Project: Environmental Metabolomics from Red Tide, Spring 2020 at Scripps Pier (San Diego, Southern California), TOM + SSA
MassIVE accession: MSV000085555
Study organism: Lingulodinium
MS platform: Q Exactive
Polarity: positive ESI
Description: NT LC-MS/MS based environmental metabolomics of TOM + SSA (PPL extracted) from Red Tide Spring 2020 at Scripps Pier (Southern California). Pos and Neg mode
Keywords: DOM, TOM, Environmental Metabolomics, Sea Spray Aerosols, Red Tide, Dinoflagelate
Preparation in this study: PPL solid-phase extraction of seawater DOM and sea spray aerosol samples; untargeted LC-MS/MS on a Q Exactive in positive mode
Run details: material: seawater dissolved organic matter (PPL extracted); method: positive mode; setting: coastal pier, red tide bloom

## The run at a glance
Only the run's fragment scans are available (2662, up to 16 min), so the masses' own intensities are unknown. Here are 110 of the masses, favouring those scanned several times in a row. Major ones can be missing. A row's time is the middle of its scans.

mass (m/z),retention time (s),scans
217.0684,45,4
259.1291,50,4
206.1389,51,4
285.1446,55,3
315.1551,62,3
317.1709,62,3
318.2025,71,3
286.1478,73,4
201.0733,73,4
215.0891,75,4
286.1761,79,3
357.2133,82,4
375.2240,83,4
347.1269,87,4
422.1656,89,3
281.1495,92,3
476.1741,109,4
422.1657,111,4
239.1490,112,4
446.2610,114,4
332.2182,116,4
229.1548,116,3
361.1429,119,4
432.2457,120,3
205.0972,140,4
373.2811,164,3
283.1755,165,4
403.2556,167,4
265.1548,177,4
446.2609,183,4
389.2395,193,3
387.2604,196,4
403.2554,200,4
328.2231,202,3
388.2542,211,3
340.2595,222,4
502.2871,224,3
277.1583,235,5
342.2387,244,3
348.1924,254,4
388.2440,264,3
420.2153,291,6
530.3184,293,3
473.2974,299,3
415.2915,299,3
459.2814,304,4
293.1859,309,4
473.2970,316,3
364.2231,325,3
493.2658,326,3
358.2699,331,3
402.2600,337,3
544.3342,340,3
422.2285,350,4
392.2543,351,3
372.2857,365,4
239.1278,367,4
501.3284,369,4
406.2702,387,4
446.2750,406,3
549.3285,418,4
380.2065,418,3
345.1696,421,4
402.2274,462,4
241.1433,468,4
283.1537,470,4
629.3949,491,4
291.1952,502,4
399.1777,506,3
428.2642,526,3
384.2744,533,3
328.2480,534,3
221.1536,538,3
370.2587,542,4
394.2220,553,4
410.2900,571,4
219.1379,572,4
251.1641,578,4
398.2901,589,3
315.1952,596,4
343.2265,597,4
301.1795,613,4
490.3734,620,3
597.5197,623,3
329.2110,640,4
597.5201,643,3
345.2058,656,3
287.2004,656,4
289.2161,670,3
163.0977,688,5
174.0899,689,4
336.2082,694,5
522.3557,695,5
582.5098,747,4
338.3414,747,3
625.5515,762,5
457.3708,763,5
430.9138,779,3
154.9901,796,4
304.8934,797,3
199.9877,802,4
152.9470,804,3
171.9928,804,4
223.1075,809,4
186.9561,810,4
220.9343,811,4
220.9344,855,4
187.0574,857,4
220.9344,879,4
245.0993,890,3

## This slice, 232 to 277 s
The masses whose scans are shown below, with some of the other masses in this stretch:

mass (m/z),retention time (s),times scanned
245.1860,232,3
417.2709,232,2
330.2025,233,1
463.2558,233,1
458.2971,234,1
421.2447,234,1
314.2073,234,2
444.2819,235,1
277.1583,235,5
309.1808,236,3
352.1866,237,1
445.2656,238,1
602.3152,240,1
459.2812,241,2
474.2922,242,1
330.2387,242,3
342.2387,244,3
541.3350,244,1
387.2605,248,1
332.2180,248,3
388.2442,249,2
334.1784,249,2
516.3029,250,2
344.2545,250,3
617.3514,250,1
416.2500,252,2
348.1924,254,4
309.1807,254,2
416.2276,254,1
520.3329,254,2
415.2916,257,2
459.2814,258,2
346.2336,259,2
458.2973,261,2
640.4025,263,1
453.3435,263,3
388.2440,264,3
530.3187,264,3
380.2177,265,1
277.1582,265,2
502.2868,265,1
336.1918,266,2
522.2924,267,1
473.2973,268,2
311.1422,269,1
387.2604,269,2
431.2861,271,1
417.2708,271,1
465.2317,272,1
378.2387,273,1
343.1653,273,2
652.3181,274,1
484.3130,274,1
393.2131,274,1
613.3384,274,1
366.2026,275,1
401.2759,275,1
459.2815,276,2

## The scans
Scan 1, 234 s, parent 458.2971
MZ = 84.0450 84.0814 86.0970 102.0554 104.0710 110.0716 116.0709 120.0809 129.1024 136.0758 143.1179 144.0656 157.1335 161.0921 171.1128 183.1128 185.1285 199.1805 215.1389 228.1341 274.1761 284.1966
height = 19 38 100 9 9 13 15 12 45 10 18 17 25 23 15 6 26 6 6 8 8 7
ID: Ion formula probably C21H40N5O6+. Confidence 0.51.
Assigned peaks:
- 284.1966 = C14H26N3O3+
- 274.1761 = C12H24N3O4+
- 228.1341 = C10H18N3O3+
- 215.1389 = C10H19N2O3+
- 199.1805 = C11H23N2O+
- 185.1285 = C9H17N2O2+
- 183.1128 = C9H15N2O2+
- 171.1128 = C8H15N2O2+
- 161.0921 = C6H13N2O3+
- 157.1335 = C8H17N2O+
- 144.0656 = C6H10NO3+
- 143.1179 = C7H15N2O+
- 136.0758 = C8H10NO+
- 129.1024 = C6H13N2O+
- 116.0709 = C5H10NO2+
- 110.0716 = C5H8N3+
- 104.0710 = C4H10NO2+
- 102.0554 = C4H8NO2+
- 86.0970 = C5H12N+
- 84.0814 = C5H10N+
- 84.0450 = C4H6NO+

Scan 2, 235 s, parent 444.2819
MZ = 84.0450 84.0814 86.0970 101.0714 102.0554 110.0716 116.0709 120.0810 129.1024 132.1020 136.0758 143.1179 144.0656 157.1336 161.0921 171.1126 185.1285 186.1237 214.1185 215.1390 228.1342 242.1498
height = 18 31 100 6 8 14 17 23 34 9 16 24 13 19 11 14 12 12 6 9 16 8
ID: Ion formula probably C20H38N5O6+. Confidence 0.61.
Assigned peaks:
- 242.1498 = C11H20N3O3+
- 228.1342 = C10H18N3O3+
- 215.1390 = C10H19N2O3+
- 214.1185 = C9H16N3O3+
- 186.1237 = C8H16N3O2+
- 185.1285 = C9H17N2O2+
- 171.1126 = C8H15N2O2+
- 161.0921 = C6H13N2O3+
- 157.1336 = C8H17N2O+
- 144.0656 = C6H10NO3+
- 143.1179 = C7H15N2O+
- 136.0758 = C8H10NO+
- 132.1020 = C6H14NO2+
- 129.1024 = C6H13N2O+
- 116.0709 = C5H10NO2+
- 110.0716 = C5H8N3+
- 102.0554 = C4H8NO2+
- 101.0714 = C4H9N2O+
- 86.0970 = C5H12N+
- 84.0814 = C5H10N+
- 84.0450 = C4H6NO+

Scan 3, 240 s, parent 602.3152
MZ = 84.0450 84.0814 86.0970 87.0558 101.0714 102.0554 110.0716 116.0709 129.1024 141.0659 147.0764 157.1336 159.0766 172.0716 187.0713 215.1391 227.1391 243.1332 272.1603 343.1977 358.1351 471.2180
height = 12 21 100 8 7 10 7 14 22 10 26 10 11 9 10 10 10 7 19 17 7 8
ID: Ion formula probably C25H44N7O10+. A better scan would help confirm this. Confidence 0.69.
Assigned peaks:
- 358.1351 = C13H20N5O7+
- 272.1603 = C12H22N3O4+
- 227.1391 = C11H19N2O3+
- 215.1391 = C10H19N2O3+
- 187.0713 = C7H11N2O4+
- 172.0716 = C6H10N3O3+
- 159.0766 = C6H11N2O3+
- 157.1336 = C8H17N2O+
- 147.0764 = C5H11N2O3+
- 141.0659 = C6H9N2O2+
- 129.1024 = C6H13N2O+
- 116.0709 = C5H10NO2+
- 110.0716 = C5H8N3+
- 102.0554 = C4H8NO2+
- 101.0714 = C4H9N2O+
- 87.0558 = C3H7N2O+
- 86.0970 = C5H12N+
- 84.0814 = C5H10N+
- 84.0450 = C4H6NO+

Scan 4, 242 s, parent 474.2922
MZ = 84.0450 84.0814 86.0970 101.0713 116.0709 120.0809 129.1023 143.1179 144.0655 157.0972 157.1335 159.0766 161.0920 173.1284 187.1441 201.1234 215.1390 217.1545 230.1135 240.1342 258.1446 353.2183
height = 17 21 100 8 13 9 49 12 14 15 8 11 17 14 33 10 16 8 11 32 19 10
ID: Ion formula probably C20H44NO11+. A better scan would help confirm this.

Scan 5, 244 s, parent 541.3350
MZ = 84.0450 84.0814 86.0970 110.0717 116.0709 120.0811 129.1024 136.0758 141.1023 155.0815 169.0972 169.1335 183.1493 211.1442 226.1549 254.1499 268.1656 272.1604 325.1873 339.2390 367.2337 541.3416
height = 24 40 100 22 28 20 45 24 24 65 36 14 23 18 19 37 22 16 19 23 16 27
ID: Ion formula probably C25H45N6O7+. This spectrum alone may not be enough to confirm it. Confidence 0.74.
Assigned peaks:
- 367.2337 = C18H31N4O4+
- 325.1873 = C15H25N4O4+
- 272.1604 = C12H22N3O4+
- 268.1656 = C13H22N3O3+
- 254.1499 = C12H20N3O3+
- 226.1549 = C11H20N3O2+
- 211.1442 = C11H19N2O2+
- 183.1493 = C10H19N2O+
- 169.1335 = C9H17N2O+
- 169.0972 = C8H13N2O2+
- 155.0815 = C7H11N2O2+
- 141.1023 = C7H13N2O+
- 136.0758 = C8H10NO+
- 129.1024 = C6H13N2O+
- 116.0709 = C5H10NO2+
- 110.0717 = C5H8N3+
- 86.0970 = C5H12N+
- 84.0814 = C5H10N+
- 84.0450 = C4H6NO+

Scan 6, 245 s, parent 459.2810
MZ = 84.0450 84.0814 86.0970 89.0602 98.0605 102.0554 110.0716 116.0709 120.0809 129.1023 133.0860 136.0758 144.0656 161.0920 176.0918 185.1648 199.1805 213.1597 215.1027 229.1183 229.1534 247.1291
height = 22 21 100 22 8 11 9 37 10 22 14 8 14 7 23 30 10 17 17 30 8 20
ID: Ion formula probably C21H39N4O7+. Confidence 0.54.
Assigned peaks:
- 247.1291 = C10H19N2O5+
- 229.1183 = C10H17N2O4+
- 215.1027 = C9H15N2O4+
- 213.1597 = C11H21N2O2+
- 199.1805 = C11H23N2O+
- 185.1648 = C10H21N2O+
- 176.0918 = C7H14NO4+
- 161.0920 = C6H13N2O3+
- 144.0656 = C6H10NO3+
- 136.0758 = C8H10NO+
- 133.0860 = C6H13O3+
- 129.1023 = C6H13N2O+
- 116.0709 = C5H10NO2+
- 110.0716 = C5H8N3+
- 102.0554 = C4H8NO2+
- 98.0605 = C5H8NO+
- 89.0602 = C4H9O2+
- 86.0970 = C5H12N+
- 84.0814 = C5H10N+
- 84.0450 = C4H6NO+

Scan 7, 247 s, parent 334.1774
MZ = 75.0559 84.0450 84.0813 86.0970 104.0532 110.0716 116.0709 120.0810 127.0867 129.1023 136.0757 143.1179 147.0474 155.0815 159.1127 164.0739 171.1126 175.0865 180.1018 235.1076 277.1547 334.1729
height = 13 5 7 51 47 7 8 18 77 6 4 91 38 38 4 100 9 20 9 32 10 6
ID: Ion formula probably C17H24N3O4+. Confidence 0.68.
Assigned peaks:
- 334.1729 = precursor
- 277.1547 = C15H21N2O3+ loss of C2H3NO
- 235.1076 = C12H15N2O3+ loss of C5H9NO
- 180.1018 = C10H14NO2+
- 175.0865 = C10H11N2O+
- 171.1126 = C8H15N2O2+
- 155.0815 = C7H11N2O2+
- 143.1179 = C7H15N2O+
- 136.0757 = C8H10NO+
- 129.1023 = C6H13N2O+
- 127.0867 = C6H11N2O+
- 116.0709 = C5H10NO2+
- 110.0716 = C5H8N3+
- 86.0970 = C5H12N+
- 84.0813 = C5H10N+
- 84.0450 = C4H6NO+
- 75.0559 = C2H7N2O+
Ranked candidates for C17H23N3O4 [M+H]+:
- COC(=O)C(Cc1ccccc1)NC(=O)C1CCCN1C(=O)CN (in silico), p=12%
- none of these, p=88%

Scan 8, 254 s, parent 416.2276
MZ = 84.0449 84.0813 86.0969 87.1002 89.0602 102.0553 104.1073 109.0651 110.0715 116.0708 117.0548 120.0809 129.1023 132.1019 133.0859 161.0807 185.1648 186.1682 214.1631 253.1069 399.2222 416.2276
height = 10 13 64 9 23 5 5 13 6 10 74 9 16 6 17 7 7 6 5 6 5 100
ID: Ion C20H34NO8+, likely [M+H]+ of C20H33NO8; structure open. A better scan would help confirm this. Confidence 0.86.
Assigned peaks:
- 416.2276 = precursor
- 253.1069 = C13H17O5+
- 161.0807 = C7H13O4+
- 133.0859 = C6H13O3+
- 132.1019 = C6H14NO2+
- 117.0548 = C5H9O3+
- 116.0708 = C5H10NO2+
- 109.0651 = C7H9O+
- 104.1073 = C5H14NO+
- 102.0553 = C4H8NO2+
- 89.0602 = C4H9O2+
- 86.0969 = C5H12N+
- 84.0813 = C5H10N+
- 84.0449 = C4H6NO+

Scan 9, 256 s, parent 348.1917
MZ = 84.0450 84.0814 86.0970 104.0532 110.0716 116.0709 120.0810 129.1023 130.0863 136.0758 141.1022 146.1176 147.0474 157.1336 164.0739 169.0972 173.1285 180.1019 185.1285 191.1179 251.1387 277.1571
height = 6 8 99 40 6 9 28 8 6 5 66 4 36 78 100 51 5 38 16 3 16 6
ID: Ion C18H26N3O4+, likely [M+H]+ of C18H25N3O4; structure open. Confidence 0.91.
Assigned peaks:
- 251.1387 = C13H19N2O3+ loss of C5H7NO
- 185.1285 = C9H17N2O2+
- 180.1019 = C10H14NO2+
- 173.1285 = C8H17N2O2+
- 169.0972 = C8H13N2O2+
- 157.1336 = C8H17N2O+
- 141.1022 = C7H13N2O+
- 136.0758 = C8H10NO+
- 130.0863 = C6H12NO2+
- 129.1023 = C6H13N2O+
- 116.0709 = C5H10NO2+
- 110.0716 = C5H8N3+
- 86.0970 = C5H12N+
- 84.0814 = C5H10N+
- 84.0450 = C4H6NO+
Ranked candidates for C18H25N3O4 [M+H]+:
- COC(=O)C(Cc1ccccc1)NC(=O)C(C)NC(=O)C1CCCN1 (in silico), p=19%
- none of these, p=81%

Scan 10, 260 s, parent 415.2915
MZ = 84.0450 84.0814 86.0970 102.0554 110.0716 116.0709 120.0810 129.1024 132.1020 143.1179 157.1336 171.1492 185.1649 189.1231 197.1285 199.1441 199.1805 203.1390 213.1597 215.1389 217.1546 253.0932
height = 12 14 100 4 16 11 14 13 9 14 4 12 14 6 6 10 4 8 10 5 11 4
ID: Ion formula probably C20H39N4O5+. Confidence 0.69.
Assigned peaks:
- 217.1546 = C10H21N2O3+
- 215.1389 = C10H19N2O3+
- 213.1597 = C11H21N2O2+
- 203.1390 = C9H19N2O3+
- 199.1805 = C11H23N2O+
- 199.1441 = C10H19N2O2+
- 197.1285 = C10H17N2O2+
- 189.1231 = C8H17N2O3+
- 185.1649 = C10H21N2O+
- 171.1492 = C9H19N2O+
- 157.1336 = C8H17N2O+
- 143.1179 = C7H15N2O+
- 132.1020 = C6H14NO2+
- 129.1024 = C6H13N2O+
- 116.0709 = C5H10NO2+
- 110.0716 = C5H8N3+
- 102.0554 = C4H8NO2+
- 86.0970 = C5H12N+
- 84.0814 = C5H10N+
- 84.0450 = C4H6NO+

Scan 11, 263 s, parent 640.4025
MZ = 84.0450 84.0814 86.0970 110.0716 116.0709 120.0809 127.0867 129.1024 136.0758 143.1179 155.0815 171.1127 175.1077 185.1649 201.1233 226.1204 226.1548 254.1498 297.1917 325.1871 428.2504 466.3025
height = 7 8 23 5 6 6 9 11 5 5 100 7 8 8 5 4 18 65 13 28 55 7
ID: Ion C30H54N7O8+, likely [M+H]+ of C30H53N7O8; structure open. Confidence 0.83.
Assigned peaks:
- 466.3025 = C23H40N5O5+
- 428.2504 = C19H34N5O6+
- 254.1498 = C12H20N3O3+
- 226.1548 = C11H20N3O2+
- 201.1233 = C9H17N2O3+
- 185.1649 = C10H21N2O+
- 175.1077 = C7H15N2O3+
- 171.1127 = C8H15N2O2+
- 155.0815 = C7H11N2O2+
- 143.1179 = C7H15N2O+
- 136.0758 = C8H10NO+
- 129.1024 = C6H13N2O+
- 127.0867 = C6H11N2O+
- 116.0709 = C5H10NO2+
- 110.0716 = C5H8N3+
- 86.0970 = C5H12N+
- 84.0814 = C5H10N+
- 84.0450 = C4H6NO+

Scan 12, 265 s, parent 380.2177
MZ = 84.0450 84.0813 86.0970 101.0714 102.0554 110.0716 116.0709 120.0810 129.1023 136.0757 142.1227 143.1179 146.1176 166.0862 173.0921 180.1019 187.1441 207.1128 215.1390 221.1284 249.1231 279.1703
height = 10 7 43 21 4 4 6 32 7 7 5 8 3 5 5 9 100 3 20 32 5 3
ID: Ion C19H30N3O5+, likely [M+H]+ of C19H29N3O5; structure open. Confidence 0.96.
Assigned peaks:
- 249.1231 = C13H17N2O3+
- 221.1284 = C12H17N2O2+
- 215.1390 = C10H19N2O3+
- 187.1441 = C9H19N2O2+
- 180.1019 = C10H14NO2+
- 173.0921 = C7H13N2O3+
- 166.0862 = C9H12NO2+
- 143.1179 = C7H15N2O+
- 142.1227 = C8H16NO+
- 136.0757 = C8H10NO+
- 129.1023 = C6H13N2O+
- 116.0709 = C5H10NO2+
- 102.0554 = C4H8NO2+
- 101.0714 = C4H9N2O+
- 86.0970 = C5H12N+
- 84.0813 = C5H10N+
- 84.0450 = C4H6NO+
Ranked candidates for C19H29N3O5 [M+H]+:
- Thr-Phe-Ile, CCC(C)C(NC(=O)C(Cc1ccccc1)NC(=O)C(N)C(C)O)C(=O)O, p=16%
- Thr-Phe-Leu, CC(C)CC(NC(=O)C(Cc1ccccc1)NC(=O)C(N)C(C)O)C(=O)O, p=5%
- none of these, p=79%

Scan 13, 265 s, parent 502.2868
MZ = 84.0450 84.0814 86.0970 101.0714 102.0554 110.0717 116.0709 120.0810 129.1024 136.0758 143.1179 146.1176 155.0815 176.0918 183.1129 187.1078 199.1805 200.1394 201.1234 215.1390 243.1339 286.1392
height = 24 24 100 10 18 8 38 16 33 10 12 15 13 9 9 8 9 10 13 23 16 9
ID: Ion C22H40N5O8+, likely [M+H]+ of C22H39N5O8; structure open. A better scan would help confirm this. Confidence 0.86.
Assigned peaks:
- 286.1392 = C12H20N3O5+
- 243.1339 = C11H19N2O4+
- 215.1390 = C10H19N2O3+
- 201.1234 = C9H17N2O3+
- 200.1394 = C9H18N3O2+
- 199.1805 = C11H23N2O+
- 187.1078 = C8H15N2O3+
- 183.1129 = C9H15N2O2+
- 176.0918 = C7H14NO4+
- 155.0815 = C7H11N2O2+
- 146.1176 = C7H16NO2+
- 143.1179 = C7H15N2O+
- 136.0758 = C8H10NO+
- 129.1024 = C6H13N2O+
- 116.0709 = C5H10NO2+
- 110.0717 = C5H8N3+
- 102.0554 = C4H8NO2+
- 101.0714 = C4H9N2O+
- 86.0970 = C5H12N+
- 84.0814 = C5H10N+
- 84.0450 = C4H6NO+

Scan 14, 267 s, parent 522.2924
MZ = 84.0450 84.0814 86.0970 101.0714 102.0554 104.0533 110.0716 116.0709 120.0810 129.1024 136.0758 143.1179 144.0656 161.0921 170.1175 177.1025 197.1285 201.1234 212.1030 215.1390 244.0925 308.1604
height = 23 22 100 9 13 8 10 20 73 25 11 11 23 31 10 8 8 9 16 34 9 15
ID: Ranked ion formulas (unconfirmed): C25H40N5O7+, score 0.15. By mass alone: 170.1175 C9H16NO2+, 161.0921 C6H13N2O3+, 144.0656 C6H10NO3+, 143.1179 C7H15N2O+, 136.0758 C8H10NO+, 129.1024 C6H13N2O+, 116.0709 C5H10NO2+, 110.0716 C5H8N3+, 102.0554 C4H8NO2+, 101.0714 C4H9N2O+, 86.0970 C5H12N+, 84.0814 C5H10N+, 84.0450 C4H6NO+.

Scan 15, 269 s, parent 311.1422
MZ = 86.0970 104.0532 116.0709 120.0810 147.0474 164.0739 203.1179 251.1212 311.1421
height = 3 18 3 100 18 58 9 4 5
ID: [M+H]+ of C15H22N2O3S; probably COC(=O)C(CCSC)NC(=O)C(N)Cc1ccccc1 or a near isomer. Confidence 0.74.
Assigned peaks:
- 311.1421 = precursor
- 203.1179 = C12H15N2O+
- 164.0739 = C6H14NO2S+
- 147.0474 = C6H11O2S+
- 104.0532 = C4H10NS+

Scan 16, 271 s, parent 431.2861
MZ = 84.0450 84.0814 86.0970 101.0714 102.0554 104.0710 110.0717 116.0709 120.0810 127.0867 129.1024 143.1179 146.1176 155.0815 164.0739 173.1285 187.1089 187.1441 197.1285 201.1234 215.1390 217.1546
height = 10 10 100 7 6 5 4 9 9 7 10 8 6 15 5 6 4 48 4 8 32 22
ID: Ion formula probably C20H39N4O6+. Another ion of the same compound would help confirm this. Confidence 0.69.
Assigned peaks:
- 217.1546 = C10H21N2O3+
- 215.1390 = C10H19N2O3+
- 201.1234 = C9H17N2O3+
- 187.1441 = C9H19N2O2+
- 173.1285 = C8H17N2O2+
- 155.0815 = C7H11N2O2+
- 146.1176 = C7H16NO2+
- 143.1179 = C7H15N2O+
- 129.1024 = C6H13N2O+
- 127.0867 = C6H11N2O+
- 116.0709 = C5H10NO2+
- 104.0710 = C4H10NO2+
- 102.0554 = C4H8NO2+
- 101.0714 = C4H9N2O+
- 86.0970 = C5H12N+
- 84.0814 = C5H10N+
- 84.0450 = C4H6NO+

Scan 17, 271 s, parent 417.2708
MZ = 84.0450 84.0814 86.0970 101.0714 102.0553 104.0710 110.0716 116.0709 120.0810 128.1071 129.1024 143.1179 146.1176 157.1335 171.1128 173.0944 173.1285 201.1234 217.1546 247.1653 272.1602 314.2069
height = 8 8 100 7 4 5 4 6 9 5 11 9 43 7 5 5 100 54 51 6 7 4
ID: Ion C19H37N4O6+, likely [M+H]+ of C19H36N4O6; structure open. Confidence 0.82.
Assigned peaks:
- 314.2069 = C15H28N3O4+
- 272.1602 = C12H22N3O4+
- 247.1653 = C11H23N2O4+
- 217.1546 = C10H21N2O3+
- 201.1234 = C9H17N2O3+
- 173.1285 = C8H17N2O2+
- 171.1128 = C8H15N2O2+
- 157.1335 = C8H17N2O+
- 146.1176 = C7H16NO2+
- 143.1179 = C7H15N2O+
- 129.1024 = C6H13N2O+
- 128.1071 = C7H14NO+
- 116.0709 = C5H10NO2+
- 110.0716 = C5H8N3+
- 104.0710 = C4H10NO2+
- 102.0553 = C4H8NO2+
- 101.0714 = C4H9N2O+
- 86.0970 = C5H12N+
- 84.0814 = C5H10N+
- 84.0450 = C4H6NO+

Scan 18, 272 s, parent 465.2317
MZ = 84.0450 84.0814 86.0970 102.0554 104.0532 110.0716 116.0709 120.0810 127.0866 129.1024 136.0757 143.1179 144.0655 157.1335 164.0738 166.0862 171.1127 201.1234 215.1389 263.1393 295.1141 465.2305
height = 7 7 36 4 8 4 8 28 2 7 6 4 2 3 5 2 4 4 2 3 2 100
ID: Ranked ion formulas (unconfirmed): C26H33N4O2S+, score 0.17. By mass alone: 171.1127 C8H15N2O2+, 157.1335 C8H17N2O+, 144.0655 C6H10NO3+, 143.1179 C7H15N2O+, 136.0757 C8H10NO+, 129.1024 C6H13N2O+, 127.0866 C6H11N2O+, 116.0709 C5H10NO2+, 110.0716 C5H8N3+, 102.0554 C4H8NO2+, 86.0970 C5H12N+, 84.0814 C5H10N+, 84.0450 C4H6NO+.

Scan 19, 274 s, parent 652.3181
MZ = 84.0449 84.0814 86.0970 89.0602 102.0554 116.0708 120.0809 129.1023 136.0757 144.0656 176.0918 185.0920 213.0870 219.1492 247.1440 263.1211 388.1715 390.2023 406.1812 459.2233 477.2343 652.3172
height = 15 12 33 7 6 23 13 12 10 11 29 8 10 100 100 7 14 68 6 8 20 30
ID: By mass alone: 144.0656 C6H10NO3+, 136.0757 C8H10NO+, 129.1023 C6H13N2O+, 116.0708 C5H10NO2+, 102.0554 C4H8NO2+, 89.0602 C4H9O2+, 86.0970 C5H12N+, 84.0814 C5H10N+, 84.0449 C4H6NO+.

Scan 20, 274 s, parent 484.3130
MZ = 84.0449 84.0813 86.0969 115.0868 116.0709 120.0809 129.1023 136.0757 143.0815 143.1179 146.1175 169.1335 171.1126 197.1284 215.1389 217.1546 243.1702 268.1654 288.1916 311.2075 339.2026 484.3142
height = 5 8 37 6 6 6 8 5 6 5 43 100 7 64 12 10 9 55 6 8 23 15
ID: Ion C23H42N5O6+, likely [M+H]+ of C23H41N5O6; structure open. Confidence 0.82.
Assigned peaks:
- 484.3142 = precursor
- 339.2026 = C16H27N4O4+
- 311.2075 = C15H27N4O3+
- 288.1916 = C13H26N3O4+
- 268.1654 = C13H22N3O3+
- 243.1702 = C12H23N2O3+
- 217.1546 = C10H21N2O3+
- 215.1389 = C10H19N2O3+
- 197.1284 = C10H17N2O2+
- 171.1126 = C8H15N2O2+
- 169.1335 = C9H17N2O+
- 146.1175 = C7H16NO2+
- 143.1179 = C7H15N2O+
- 143.0815 = C6H11N2O2+
- 136.0757 = C8H10NO+
- 129.1023 = C6H13N2O+
- 116.0709 = C5H10NO2+
- 115.0868 = C5H11N2O+
- 86.0969 = C5H12N+
- 84.0813 = C5H10N+
- 84.0449 = C4H6NO+

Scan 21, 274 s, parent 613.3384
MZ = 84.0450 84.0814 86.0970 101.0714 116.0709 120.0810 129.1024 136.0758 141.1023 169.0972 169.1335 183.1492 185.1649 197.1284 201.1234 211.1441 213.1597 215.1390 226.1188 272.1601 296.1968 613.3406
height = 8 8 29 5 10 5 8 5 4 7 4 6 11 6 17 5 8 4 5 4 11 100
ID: By mass alone: 169.1335 C9H17N2O+, 169.0972 C8H13N2O2+, 141.1023 C7H13N2O+, 136.0758 C8H10NO+, 129.1024 C6H13N2O+, 116.0709 C5H10NO2+, 101.0714 C4H9N2O+, 86.0970 C5H12N+, 84.0814 C5H10N+, 84.0450 C4H6NO+.

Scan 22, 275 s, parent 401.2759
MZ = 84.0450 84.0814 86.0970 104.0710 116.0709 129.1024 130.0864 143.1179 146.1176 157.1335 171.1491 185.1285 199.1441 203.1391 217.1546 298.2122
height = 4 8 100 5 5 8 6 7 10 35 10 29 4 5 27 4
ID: Ion C19H37N4O5+, likely [M+H]+ of C19H36N4O5; structure open. Confidence 0.82.
Assigned peaks:
- 298.2122 = C15H28N3O3+
- 217.1546 = C10H21N2O3+
- 203.1391 = C9H19N2O3+
- 185.1285 = C9H17N2O2+
- 171.1491 = C9H19N2O+
- 157.1335 = C8H17N2O+
- 146.1176 = C7H16NO2+
- 143.1179 = C7H15N2O+
- 130.0864 = C6H12NO2+
- 129.1024 = C6H13N2O+
- 116.0709 = C5H10NO2+
- 104.0710 = C4H10NO2+
- 86.0970 = C5H12N+
- 84.0814 = C5H10N+
- 84.0450 = C4H6NO+

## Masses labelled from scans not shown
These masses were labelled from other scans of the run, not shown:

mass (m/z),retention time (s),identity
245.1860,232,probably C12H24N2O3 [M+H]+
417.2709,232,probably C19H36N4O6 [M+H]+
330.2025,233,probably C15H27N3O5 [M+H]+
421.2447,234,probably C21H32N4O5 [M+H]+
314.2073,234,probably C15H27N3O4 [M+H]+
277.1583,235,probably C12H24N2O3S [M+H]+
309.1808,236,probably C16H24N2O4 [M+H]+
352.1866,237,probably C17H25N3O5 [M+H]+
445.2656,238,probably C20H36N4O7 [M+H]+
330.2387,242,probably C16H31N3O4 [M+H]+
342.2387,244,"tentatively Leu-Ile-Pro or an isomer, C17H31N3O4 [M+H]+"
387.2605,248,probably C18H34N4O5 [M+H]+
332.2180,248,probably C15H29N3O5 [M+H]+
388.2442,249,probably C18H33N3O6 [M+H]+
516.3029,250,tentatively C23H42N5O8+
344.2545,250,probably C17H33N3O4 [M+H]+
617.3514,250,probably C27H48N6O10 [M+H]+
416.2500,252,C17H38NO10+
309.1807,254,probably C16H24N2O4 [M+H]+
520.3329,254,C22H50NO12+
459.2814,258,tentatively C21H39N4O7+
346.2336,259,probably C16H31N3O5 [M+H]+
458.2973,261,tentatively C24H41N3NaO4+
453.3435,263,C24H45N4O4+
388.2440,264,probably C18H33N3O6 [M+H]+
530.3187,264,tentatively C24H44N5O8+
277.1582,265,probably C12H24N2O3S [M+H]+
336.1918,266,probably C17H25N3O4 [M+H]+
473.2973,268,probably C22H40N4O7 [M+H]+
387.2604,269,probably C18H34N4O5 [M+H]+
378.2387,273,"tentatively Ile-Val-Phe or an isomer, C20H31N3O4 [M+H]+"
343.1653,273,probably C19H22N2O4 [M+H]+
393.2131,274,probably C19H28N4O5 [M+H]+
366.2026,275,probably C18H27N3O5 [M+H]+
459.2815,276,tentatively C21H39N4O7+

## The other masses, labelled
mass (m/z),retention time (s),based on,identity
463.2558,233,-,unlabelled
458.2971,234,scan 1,tentatively C21H40N5O6+
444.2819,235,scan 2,tentatively C20H38N5O6+
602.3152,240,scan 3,tentatively C25H44N7O10+
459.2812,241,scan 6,tentatively C21H39N4O7+
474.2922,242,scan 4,tentatively C20H44NO11+
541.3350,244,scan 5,tentatively C25H45N6O7+
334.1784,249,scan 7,tentatively C17H24N3O4+
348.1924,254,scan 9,probably C18H25N3O4 [M+H]+
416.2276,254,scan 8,probably C20H33NO8 [M+H]+
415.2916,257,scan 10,tentatively C20H39N4O5+
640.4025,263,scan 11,probably C30H53N7O8 [M+H]+
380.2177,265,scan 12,probably C19H29N3O5 [M+H]+
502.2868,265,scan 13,probably C22H39N5O8 [M+H]+
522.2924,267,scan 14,unlabelled
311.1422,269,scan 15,"likely COC(=O)C(CCSC)NC(=O)C(N)Cc1ccccc1 or an isomer, C15H22N2O3S [M+H]+"
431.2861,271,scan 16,tentatively C20H39N4O6+
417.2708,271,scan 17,probably C19H36N4O6 [M+H]+
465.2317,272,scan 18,unlabelled
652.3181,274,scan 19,unlabelled
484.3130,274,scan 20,probably C23H41N5O6 [M+H]+
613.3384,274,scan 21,unlabelled
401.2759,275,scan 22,probably C19H36N4O5 [M+H]+